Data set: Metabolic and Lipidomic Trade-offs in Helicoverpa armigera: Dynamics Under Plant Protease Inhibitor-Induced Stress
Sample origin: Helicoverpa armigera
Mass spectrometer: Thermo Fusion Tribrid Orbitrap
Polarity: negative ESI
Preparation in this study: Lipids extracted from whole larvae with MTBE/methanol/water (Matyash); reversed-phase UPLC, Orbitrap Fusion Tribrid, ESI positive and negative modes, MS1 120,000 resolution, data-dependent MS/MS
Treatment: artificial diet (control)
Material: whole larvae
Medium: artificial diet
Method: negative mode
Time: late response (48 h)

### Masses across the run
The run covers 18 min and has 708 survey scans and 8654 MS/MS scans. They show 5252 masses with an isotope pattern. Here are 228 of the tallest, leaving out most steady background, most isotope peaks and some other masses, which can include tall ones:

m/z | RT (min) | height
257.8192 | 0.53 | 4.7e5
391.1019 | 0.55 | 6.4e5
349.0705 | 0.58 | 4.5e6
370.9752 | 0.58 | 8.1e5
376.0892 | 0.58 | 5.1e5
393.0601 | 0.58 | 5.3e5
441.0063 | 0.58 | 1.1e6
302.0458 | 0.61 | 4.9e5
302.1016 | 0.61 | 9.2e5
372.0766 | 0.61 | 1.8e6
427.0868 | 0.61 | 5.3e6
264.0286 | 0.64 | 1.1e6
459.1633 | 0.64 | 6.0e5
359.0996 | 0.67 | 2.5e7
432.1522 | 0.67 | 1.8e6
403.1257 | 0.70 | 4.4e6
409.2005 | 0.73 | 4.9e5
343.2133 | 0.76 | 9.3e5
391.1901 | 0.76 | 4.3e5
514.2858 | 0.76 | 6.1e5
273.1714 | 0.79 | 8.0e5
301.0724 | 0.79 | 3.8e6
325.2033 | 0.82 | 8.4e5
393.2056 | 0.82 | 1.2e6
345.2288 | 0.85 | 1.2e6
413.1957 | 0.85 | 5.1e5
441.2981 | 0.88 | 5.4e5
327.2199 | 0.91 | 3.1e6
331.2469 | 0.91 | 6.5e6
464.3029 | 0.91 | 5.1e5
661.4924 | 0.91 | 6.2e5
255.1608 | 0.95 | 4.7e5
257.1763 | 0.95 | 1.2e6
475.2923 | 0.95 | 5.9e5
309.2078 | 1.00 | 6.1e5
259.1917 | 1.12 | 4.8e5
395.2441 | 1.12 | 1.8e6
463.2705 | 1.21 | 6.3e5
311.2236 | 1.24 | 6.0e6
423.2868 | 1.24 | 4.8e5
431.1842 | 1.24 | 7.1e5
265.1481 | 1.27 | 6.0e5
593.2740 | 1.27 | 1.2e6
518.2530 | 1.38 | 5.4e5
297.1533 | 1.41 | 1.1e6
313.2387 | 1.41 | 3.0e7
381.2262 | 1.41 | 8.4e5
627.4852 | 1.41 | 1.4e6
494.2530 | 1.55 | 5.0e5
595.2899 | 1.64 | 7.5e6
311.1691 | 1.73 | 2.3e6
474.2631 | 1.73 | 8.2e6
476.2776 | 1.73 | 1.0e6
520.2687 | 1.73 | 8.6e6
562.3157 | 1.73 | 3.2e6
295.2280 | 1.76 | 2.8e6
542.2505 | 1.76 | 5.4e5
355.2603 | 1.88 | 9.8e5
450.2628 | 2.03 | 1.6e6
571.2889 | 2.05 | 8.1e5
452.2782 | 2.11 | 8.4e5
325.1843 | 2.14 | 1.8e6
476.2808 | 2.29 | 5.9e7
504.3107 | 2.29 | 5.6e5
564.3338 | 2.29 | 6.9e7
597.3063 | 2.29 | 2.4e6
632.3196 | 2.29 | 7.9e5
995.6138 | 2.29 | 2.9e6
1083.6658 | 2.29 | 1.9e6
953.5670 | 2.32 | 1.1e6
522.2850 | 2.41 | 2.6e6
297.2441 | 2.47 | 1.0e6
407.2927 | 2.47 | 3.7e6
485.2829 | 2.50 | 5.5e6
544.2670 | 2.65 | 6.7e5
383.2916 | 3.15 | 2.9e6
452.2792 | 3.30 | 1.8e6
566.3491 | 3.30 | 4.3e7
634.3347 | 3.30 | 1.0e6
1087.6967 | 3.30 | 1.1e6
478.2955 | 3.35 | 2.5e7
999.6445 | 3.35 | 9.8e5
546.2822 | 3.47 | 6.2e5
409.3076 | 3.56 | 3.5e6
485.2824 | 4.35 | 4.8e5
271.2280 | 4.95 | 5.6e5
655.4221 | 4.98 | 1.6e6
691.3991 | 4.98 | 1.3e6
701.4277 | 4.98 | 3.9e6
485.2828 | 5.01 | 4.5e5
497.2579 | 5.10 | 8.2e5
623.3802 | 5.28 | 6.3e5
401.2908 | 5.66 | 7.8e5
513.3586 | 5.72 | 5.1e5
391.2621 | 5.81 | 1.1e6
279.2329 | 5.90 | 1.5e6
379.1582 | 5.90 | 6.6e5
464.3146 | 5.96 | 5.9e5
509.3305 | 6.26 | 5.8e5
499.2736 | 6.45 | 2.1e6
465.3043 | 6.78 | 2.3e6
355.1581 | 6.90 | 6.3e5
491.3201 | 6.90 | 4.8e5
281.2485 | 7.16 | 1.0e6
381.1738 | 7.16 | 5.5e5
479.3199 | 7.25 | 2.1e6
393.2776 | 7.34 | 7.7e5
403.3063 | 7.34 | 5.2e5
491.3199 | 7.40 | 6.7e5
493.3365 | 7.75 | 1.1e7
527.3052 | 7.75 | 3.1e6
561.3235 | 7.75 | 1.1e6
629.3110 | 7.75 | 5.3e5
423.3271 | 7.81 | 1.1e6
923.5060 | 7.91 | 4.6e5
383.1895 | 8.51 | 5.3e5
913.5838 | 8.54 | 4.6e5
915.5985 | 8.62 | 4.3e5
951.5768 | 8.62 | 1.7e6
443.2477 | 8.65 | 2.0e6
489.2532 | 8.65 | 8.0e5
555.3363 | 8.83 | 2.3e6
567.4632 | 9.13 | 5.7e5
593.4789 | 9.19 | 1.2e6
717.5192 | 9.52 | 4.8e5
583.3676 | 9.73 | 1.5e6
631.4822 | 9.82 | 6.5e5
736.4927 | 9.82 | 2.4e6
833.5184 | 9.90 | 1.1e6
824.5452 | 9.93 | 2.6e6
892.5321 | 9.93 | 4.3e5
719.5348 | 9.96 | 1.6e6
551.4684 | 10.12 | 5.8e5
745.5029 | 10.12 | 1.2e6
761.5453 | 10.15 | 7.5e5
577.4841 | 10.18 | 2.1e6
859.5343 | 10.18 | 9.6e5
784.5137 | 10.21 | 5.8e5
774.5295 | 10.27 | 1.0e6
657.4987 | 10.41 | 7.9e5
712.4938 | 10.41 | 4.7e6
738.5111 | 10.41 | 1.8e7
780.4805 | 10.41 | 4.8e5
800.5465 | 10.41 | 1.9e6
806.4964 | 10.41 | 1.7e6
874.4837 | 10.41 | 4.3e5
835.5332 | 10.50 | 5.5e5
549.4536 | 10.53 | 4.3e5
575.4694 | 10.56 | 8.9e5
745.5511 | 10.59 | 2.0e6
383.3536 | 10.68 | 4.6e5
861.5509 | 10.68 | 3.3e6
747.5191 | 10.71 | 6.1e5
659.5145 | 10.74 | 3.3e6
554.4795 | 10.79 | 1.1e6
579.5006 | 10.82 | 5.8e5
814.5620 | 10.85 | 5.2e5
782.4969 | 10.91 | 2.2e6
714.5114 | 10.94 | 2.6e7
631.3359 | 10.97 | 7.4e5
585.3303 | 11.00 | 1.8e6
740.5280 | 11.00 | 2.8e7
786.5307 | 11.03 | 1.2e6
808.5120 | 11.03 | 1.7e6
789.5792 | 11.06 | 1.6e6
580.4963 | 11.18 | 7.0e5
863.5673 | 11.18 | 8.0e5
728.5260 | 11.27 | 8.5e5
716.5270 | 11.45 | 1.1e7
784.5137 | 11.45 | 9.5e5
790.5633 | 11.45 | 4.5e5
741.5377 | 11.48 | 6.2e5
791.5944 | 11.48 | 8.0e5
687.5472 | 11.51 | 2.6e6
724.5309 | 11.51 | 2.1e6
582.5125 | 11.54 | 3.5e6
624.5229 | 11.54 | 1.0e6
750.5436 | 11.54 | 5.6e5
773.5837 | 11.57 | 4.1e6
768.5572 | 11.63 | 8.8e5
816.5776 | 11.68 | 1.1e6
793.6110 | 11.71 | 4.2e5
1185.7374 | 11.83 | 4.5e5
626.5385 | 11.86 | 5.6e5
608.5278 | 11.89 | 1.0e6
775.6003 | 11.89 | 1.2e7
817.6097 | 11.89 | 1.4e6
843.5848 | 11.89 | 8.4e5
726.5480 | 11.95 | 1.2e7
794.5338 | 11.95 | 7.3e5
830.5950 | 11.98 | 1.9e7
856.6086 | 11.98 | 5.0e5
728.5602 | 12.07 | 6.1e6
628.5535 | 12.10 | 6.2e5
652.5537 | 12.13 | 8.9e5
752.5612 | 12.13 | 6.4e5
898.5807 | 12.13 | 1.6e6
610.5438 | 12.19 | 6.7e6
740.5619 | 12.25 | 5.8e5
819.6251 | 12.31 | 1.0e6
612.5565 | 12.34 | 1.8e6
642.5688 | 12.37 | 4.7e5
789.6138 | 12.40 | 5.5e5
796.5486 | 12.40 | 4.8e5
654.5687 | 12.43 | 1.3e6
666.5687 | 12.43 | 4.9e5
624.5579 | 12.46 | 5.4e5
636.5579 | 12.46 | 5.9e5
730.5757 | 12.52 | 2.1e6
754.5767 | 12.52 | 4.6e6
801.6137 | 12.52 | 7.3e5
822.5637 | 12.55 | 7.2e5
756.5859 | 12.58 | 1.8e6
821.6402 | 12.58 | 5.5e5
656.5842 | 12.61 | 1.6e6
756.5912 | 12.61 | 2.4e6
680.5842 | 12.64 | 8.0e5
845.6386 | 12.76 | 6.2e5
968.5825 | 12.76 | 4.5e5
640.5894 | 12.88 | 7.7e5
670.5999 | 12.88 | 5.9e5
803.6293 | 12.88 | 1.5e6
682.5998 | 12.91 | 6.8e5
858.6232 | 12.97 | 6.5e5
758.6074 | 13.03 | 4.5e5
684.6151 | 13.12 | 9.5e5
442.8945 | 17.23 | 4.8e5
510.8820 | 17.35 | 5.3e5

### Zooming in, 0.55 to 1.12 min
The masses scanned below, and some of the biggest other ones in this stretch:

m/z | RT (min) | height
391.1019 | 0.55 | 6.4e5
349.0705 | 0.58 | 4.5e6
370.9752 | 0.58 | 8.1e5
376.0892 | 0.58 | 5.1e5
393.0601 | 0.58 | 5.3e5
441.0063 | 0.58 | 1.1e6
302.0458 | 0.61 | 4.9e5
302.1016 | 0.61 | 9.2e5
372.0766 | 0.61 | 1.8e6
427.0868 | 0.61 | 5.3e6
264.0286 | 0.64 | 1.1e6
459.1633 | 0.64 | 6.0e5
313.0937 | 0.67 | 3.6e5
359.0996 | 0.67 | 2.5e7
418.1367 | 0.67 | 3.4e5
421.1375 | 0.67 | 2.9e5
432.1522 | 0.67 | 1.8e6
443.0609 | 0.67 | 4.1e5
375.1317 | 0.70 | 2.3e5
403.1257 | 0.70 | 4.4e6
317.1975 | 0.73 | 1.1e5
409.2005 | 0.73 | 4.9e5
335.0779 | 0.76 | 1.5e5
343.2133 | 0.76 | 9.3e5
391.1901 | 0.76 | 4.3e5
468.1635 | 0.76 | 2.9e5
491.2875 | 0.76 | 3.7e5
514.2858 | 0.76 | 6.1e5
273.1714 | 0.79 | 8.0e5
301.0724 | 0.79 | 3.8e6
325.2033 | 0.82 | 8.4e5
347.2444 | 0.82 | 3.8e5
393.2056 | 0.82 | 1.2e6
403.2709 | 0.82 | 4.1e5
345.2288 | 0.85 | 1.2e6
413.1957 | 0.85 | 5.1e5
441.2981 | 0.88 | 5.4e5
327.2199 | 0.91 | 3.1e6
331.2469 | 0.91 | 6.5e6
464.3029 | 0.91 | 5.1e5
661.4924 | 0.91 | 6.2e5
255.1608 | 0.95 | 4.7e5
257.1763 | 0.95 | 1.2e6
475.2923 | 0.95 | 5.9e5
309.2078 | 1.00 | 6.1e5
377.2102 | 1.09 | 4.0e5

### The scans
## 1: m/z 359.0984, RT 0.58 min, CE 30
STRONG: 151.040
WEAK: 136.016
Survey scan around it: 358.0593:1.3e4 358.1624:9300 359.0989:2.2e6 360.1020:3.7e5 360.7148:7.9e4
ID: [M+HCOO]- of C14H18O8; a weak lead is COC(=O)c1ccc(OC2OC(CO)C(O)C(O)C2O)cc1 or something close to it. Likely class: Organooxygen compounds.
Peaks: 151.040 = C8H7O3-

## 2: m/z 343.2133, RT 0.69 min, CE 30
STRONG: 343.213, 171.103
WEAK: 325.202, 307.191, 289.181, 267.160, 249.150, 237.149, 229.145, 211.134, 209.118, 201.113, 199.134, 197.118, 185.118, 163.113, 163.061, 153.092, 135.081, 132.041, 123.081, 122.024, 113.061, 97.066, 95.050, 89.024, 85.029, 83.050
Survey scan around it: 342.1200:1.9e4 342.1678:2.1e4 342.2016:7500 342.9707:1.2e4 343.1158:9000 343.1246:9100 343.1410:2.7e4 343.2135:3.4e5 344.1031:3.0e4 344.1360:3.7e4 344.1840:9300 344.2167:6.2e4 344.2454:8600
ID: Ion formula C18H31O6-; adduct and structure open. Likely class: Fatty Acyls.
Peaks: 343.213 = C18H31O6- precursor; 325.202 = C18H29O5-; 307.191 = C18H27O4-; 289.181 = C18H25O3-; 267.160 = C15H23O4-; 249.150 = C15H21O3-; 237.149 = C14H21O3-; 229.145 = C12H21O4-; 211.134 = C12H19O3-; 209.118 = C12H17O3-; 201.113 = C10H17O4-; 199.134 = C11H19O3-; 197.118 = C11H17O3-; 185.118 = C10H17O3-; 171.103 = C9H15O3-; 163.113 = C11H15O-; 163.061 = C6H11O5-; 153.092 = C9H13O2-; 135.081 = C9H11O-; 123.081 = C8H11O-; 113.061 = C6H9O2-; 97.066 = C6H9O-; 95.050 = C6H7O-; 89.024 = C3H5O3-; 85.029 = C4H5O2-; 83.050 = C5H7O-

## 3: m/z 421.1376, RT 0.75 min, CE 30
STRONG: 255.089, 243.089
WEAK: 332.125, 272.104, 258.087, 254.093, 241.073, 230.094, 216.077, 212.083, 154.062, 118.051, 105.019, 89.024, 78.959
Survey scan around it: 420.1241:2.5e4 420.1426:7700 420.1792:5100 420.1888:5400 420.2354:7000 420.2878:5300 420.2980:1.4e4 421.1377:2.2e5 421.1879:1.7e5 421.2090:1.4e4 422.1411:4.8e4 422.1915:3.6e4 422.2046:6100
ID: Best ion formula, uncertain: C18H21N4O8-. Likely class: Pteridines and derivatives.
Peaks: 332.125 = C16H18N3O5-; 272.104 = C14H14N3O3-; 212.083 = C12H10N3O-; 154.062 = C6H8N3O2-

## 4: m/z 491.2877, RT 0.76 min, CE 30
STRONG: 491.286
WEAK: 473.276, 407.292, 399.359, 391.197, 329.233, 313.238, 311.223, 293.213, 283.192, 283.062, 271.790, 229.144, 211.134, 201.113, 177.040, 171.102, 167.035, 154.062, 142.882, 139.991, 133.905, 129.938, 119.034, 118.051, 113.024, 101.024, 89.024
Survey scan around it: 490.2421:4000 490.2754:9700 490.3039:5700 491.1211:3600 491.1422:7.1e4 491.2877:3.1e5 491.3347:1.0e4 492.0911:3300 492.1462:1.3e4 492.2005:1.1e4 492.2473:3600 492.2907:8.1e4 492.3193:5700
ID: Ion C24H43O10-, likely [M-H]- of C24H44O10; structure open. Likely class: Fatty Acyls.
Peaks: 491.286 = C24H43O10- precursor; 473.276 = C24H41O9-; 391.197 = C18H31O9-; 329.233 = C18H33O5-; 313.238 = C18H33O4-; 311.223 = C18H31O4-; 293.213 = C18H29O3-; 283.192 = C16H27O4-; 229.144 = C12H21O4-; 211.134 = C12H19O3-; 201.113 = C10H17O4-; 177.040 = C6H9O6-; 171.102 = C9H15O3-; 167.035 = C8H7O4-; 119.034 = C4H7O4-; 101.024 = C4H5O3-; 89.024 = C3H5O3-

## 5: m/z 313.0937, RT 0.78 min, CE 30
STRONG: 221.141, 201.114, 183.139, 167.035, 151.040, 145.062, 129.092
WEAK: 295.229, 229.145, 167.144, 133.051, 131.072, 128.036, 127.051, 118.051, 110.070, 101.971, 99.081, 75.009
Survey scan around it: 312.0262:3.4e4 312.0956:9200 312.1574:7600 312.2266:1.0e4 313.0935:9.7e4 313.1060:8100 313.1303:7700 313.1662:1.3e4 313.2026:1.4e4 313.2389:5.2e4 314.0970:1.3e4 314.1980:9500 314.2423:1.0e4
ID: Comes out with scan 1, and together they fit one molecule, C14H18O8, as [M+HCOO]- there and [M-H]- here. So this ion is probably C14H17O8-.

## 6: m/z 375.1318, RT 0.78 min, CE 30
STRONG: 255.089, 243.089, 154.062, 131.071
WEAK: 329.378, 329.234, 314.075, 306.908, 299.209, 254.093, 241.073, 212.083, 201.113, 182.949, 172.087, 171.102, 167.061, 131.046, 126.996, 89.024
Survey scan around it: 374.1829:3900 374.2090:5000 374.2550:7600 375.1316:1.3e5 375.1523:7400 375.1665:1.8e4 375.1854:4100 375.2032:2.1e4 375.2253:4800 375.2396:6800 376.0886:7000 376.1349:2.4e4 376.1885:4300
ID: [M-H]- of C17H20N4O6; best candidate, uncertain: Riboflavin, Cc1cc2nc3c(=O)[nH]c(=O)nc-3n(CC(O)C(O)C(O)CO)c2cc1C. Likely class: Pteridines and derivatives.
Candidates for C17H20N4O6 [M-H]-, with the chance of each: Riboflavin, Cc1cc2nc3c(=O)[nH]c(=O)nc-3n(CC(O)C(O)C(O)CO)c2cc1C: 0.66; Cc1ccc2c(nc3c(=O)[nH]c(=O)nc-3n2CC(O)C(O)C(O)CO)c1C: 0.08; CC1=CC2=Nc3c([nH]c(=O)[nH]c3=O)N(C3OC(CO)C(O)C3O)C2C=C1C: 0.05; Cc1cc(CC(O)C(O)C(O)CO)c2nc3[nH]c(=O)[nH]c(=O)c3nc2c1C: 0.05; Cc1ccc2nc3c(=O)[nH]c(=O)nc-3n(CC(O)C(O)C(O)CO)c2c1C: 0.04; not listed: 0.12
Peaks: 254.093 = C14H12N3O2-; 243.089 = C12H11N4O2-; 212.083 = C12H10N3O-; 172.087 = C10H10N3-; 171.102 = C9H15O3-; 167.061 = C11H7N2-; 154.062 = C6H8N3O2-; 131.071 = C6H11O3-; 131.046 = C4H7N2O3-; 89.024 = C3H5O3-

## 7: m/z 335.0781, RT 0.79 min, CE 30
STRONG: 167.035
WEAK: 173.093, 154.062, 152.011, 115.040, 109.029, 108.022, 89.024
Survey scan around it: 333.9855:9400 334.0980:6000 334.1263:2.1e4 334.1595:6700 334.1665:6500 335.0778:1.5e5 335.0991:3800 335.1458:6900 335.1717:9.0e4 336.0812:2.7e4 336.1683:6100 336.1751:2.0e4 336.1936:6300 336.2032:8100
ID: Ion formula C16H15O8-; adduct and structure open.
Peaks: 167.035 = C8H7O4-; 115.040 = C5H7O3-

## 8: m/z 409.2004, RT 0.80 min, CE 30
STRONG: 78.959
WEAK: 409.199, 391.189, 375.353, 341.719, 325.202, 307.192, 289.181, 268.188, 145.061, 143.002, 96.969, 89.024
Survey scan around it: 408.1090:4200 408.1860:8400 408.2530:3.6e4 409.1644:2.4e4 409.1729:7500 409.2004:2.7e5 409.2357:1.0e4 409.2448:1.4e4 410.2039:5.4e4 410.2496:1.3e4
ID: Ion C18H34O8P-, likely [M-H]- of C18H35O8P; structure open.
Peaks: 409.199 = C18H34O8P- precursor; 325.202 = C18H29O5-; 307.192 = C18H27O4-; 96.969 = H2O4P-; 78.959 = O3P-

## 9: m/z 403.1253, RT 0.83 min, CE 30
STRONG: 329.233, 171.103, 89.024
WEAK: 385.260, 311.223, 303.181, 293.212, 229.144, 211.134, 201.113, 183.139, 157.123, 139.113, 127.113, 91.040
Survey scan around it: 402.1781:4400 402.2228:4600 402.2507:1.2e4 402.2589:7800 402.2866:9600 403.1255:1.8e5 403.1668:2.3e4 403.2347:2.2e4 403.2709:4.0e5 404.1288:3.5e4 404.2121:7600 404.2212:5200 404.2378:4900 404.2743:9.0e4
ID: Ion formula C17H23O11-; adduct and structure open.
Peaks: 211.134 = C12H19O3-; 171.103 = C9H15O3-; 157.123 = C9H17O2-; 139.113 = C9H15O-; 89.024 = C3H5O3-

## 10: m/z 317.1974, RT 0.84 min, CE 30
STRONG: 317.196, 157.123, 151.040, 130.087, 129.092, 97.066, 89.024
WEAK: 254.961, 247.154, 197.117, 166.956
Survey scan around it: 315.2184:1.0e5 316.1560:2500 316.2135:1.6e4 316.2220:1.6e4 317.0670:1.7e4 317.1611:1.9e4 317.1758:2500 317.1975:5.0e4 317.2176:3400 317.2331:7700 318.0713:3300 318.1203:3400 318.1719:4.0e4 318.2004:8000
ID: Ion formula C16H29O6-; adduct and structure open.
Peaks: 317.196 = C16H29O6- precursor; 247.154 = C12H23O5-; 157.123 = C9H17O2-; 151.040 = C8H7O3-; 129.092 = C7H13O2-; 97.066 = C6H9O-; 89.024 = C3H5O3-

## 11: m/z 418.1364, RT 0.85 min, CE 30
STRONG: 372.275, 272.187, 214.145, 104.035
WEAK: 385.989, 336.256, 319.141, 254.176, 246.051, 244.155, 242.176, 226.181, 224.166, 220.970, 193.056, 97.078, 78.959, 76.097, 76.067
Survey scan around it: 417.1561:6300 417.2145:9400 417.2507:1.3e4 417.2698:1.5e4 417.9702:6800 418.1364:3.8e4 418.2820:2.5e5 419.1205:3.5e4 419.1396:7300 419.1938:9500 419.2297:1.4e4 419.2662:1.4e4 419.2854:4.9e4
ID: No formula scored well. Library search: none. The spectrum may be mixed.

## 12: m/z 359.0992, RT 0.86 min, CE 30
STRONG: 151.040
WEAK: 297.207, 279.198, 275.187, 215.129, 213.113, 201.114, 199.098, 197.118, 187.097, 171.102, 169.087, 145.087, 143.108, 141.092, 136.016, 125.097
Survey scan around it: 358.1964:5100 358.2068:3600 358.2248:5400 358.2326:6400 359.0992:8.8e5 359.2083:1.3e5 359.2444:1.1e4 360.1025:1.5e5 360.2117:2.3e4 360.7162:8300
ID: [M+HCOO]- of C14H18O8; a weak lead is COC(=O)c1ccc(OC2OC(CO)C(O)C(O)C2O)cc1 or something close to it. Likely class: Organooxygen compounds.
Peaks: 171.102 = C9H15O3-; 151.040 = C8H7O3-

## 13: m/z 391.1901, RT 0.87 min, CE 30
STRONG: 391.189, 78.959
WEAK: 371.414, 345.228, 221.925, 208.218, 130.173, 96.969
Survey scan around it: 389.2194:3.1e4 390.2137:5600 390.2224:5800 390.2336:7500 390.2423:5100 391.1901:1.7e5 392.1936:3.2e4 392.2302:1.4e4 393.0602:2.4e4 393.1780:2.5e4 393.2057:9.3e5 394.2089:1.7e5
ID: Best ion formula, uncertain: C18H32O7P-.
Peaks: 391.189 = C18H32O7P- precursor; 96.969 = H2O4P-; 78.959 = O3P-

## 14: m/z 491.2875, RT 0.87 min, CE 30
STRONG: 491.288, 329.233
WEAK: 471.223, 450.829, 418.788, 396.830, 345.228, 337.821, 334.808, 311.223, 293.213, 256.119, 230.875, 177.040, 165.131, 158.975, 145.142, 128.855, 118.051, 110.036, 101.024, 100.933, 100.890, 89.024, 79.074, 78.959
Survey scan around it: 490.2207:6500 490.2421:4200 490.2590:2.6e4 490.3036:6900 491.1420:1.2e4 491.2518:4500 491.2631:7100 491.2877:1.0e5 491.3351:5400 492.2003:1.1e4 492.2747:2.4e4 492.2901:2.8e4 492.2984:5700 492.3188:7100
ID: Best ion formula, uncertain: C24H43O10-.
Peaks: 491.288 = C24H43O10- precursor; 345.228 = C18H33O6-; 329.233 = C18H33O5-; 311.223 = C18H31O4-; 293.213 = C18H29O3-; 177.040 = C6H9O6-; 101.024 = C4H5O3-; 89.024 = C3H5O3-

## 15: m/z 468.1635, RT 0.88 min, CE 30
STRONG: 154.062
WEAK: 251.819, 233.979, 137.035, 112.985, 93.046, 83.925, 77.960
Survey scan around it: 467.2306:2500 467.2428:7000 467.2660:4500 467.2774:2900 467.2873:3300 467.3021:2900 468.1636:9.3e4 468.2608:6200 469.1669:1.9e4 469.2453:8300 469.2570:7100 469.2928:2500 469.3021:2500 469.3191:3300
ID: Ranked ion formulas (unconfirmed): C20H26N3O10-, score 0.46; C21H30N3O5S2-, score 0.34. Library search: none.

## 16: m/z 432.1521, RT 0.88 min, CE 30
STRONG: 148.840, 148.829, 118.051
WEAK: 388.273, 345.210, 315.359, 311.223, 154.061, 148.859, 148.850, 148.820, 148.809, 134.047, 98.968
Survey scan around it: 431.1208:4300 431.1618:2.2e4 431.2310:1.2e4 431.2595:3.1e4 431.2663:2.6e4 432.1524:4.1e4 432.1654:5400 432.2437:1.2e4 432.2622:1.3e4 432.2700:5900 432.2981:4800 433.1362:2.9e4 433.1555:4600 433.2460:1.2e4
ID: No formula scored well. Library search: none. The spectrum may be mixed.

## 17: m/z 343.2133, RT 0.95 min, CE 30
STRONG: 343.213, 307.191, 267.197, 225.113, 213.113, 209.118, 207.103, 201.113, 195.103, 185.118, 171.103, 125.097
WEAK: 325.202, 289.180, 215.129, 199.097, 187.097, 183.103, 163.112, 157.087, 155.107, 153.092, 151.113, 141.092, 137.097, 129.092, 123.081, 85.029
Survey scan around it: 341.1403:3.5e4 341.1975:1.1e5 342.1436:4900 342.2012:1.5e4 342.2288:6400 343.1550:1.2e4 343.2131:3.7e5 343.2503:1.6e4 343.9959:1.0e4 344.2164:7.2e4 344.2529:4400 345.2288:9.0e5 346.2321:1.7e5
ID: Ion formula C18H31O6-; adduct and structure open. Likely class: Fatty Acyls.
Peaks: 343.213 = C18H31O6- precursor; 325.202 = C18H29O5-; 307.191 = C18H27O4-; 289.180 = C18H25O3-; 267.197 = C16H27O3-; 225.113 = C12H17O4-; 215.129 = C11H19O4-; 213.113 = C11H17O4-; 209.118 = C12H17O3-; 201.113 = C10H17O4-; 199.097 = C10H15O4-; 195.103 = C11H15O3-; 187.097 = C9H15O4-; 185.118 = C10H17O3-; 183.103 = C10H15O3-; 171.103 = C9H15O3-; 163.112 = C11H15O-; 157.087 = C8H13O3-; 155.107 = C9H15O2-; 153.092 = C9H13O2-; 151.113 = C10H15O-; 141.092 = C8H13O2-; 137.097 = C9H13O-; 129.092 = C7H13O2-; 125.097 = C8H13O-; 123.081 = C8H11O-; 85.029 = C4H5O2-

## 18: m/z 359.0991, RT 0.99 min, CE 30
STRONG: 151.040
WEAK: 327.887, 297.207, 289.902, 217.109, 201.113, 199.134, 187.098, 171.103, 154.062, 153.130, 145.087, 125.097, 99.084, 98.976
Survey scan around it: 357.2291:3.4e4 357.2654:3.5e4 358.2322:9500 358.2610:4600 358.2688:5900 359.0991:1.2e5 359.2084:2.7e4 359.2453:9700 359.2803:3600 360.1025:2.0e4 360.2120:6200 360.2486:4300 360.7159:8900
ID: [M+HCOO]- of C14H18O8; a weak lead is COC(=O)c1ccc(OC2OC(CO)C(O)C(O)C2O)cc1 or something close to it. Likely class: Organooxygen compounds.
Peaks: 187.098 = C9H15O4-; 171.103 = C9H15O3-; 151.040 = C8H7O3-; 145.087 = C7H13O3-; 125.097 = C8H13O-

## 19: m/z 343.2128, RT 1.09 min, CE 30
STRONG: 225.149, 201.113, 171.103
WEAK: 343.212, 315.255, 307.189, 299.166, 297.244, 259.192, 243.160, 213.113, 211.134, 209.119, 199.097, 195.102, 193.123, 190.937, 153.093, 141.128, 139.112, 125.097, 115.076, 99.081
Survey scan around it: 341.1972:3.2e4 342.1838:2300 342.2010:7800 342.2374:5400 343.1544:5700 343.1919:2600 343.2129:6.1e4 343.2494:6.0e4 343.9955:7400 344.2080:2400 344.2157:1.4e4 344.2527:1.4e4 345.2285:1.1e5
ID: Ion formula C18H31O6-; adduct and structure open. Likely class: Fatty Acyls.
Peaks: 343.212 = C18H31O6- precursor; 307.189 = C18H27O4-; 259.192 = C14H27O4-; 243.160 = C13H23O4-; 225.149 = C13H21O3-; 213.113 = C11H17O4-; 211.134 = C12H19O3-; 209.119 = C12H17O3-; 201.113 = C10H17O4-; 199.097 = C10H15O4-; 195.102 = C11H15O3-; 193.123 = C12H17O2-; 171.103 = C9H15O3-; 153.093 = C9H13O2-; 141.128 = C9H17O-; 139.112 = C9H15O-; 125.097 = C8H13O-; 115.076 = C6H11O2-; 99.081 = C6H11O-

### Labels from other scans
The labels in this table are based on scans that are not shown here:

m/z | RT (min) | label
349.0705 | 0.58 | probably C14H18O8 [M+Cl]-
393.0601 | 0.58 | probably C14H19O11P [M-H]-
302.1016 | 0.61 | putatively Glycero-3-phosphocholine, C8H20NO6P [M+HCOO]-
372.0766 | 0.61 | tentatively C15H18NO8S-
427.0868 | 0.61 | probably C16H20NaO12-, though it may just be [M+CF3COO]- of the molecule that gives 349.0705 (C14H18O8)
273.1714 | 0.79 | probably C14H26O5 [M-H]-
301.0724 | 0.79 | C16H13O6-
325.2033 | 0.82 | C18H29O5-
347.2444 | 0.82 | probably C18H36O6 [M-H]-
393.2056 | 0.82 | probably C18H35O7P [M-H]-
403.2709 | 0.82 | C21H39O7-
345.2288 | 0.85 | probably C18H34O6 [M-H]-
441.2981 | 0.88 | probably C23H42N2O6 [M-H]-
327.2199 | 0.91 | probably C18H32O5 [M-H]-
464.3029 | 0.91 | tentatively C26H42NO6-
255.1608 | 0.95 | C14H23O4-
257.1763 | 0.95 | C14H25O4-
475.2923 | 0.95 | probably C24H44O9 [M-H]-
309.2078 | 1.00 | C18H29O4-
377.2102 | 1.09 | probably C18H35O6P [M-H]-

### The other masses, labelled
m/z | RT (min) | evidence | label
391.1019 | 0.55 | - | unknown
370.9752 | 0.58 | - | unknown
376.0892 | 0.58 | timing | probably [M+NO3]- of the molecule that gives 349.0705 (C14H18O8)
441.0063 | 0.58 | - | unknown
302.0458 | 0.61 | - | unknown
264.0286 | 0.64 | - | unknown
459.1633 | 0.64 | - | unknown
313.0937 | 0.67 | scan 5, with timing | probably [M-H]- of the molecule that gives 359.0996 (tentatively COC(=O)c1ccc(OC2OC(CO)C(O)C(O)C2O)cc1 or an isomer)
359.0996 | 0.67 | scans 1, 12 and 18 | tentatively COC(=O)c1ccc(OC2OC(CO)C(O)C(O)C2O)cc1 or an isomer, C14H18O8 [M+HCOO]-
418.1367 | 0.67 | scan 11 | unknown
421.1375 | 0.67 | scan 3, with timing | probably [M+HCOO]- of the molecule that gives 375.1317 (tentatively Riboflavin)
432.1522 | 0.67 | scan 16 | unknown
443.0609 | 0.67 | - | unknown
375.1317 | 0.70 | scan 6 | tentatively Riboflavin, C17H20N4O6 [M-H]-
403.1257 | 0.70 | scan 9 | C17H23O11-
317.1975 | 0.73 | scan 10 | C16H29O6-
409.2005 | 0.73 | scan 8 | probably C18H35O8P [M-H]-
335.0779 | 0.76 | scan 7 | C16H15O8-
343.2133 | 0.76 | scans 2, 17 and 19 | C18H31O6-
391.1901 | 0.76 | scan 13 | tentatively C18H32O7P-
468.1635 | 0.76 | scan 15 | unknown
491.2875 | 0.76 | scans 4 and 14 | probably C24H44O10 [M-H]-
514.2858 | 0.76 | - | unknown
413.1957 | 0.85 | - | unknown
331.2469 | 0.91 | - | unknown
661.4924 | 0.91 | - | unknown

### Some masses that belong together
- At 0.58 min, 2 masses probably come from one molecule, C14H18O8: 349.0705 [M+Cl]- and 376.0892 [M+NO3]-.
- At 0.67 min, 2 masses probably come from one molecule, tentatively COC(=O)c1ccc(OC2OC(CO)C(O)C(O)C2O)cc1 or an isomer (C14H18O8): 359.0996 [M+HCOO]- and 313.0937 [M-H]-.
- At 0.70 min, 2 masses probably come from one molecule, tentatively Riboflavin (C17H20N4O6): 375.1317 [M-H]- and 421.1375 [M+HCOO]-.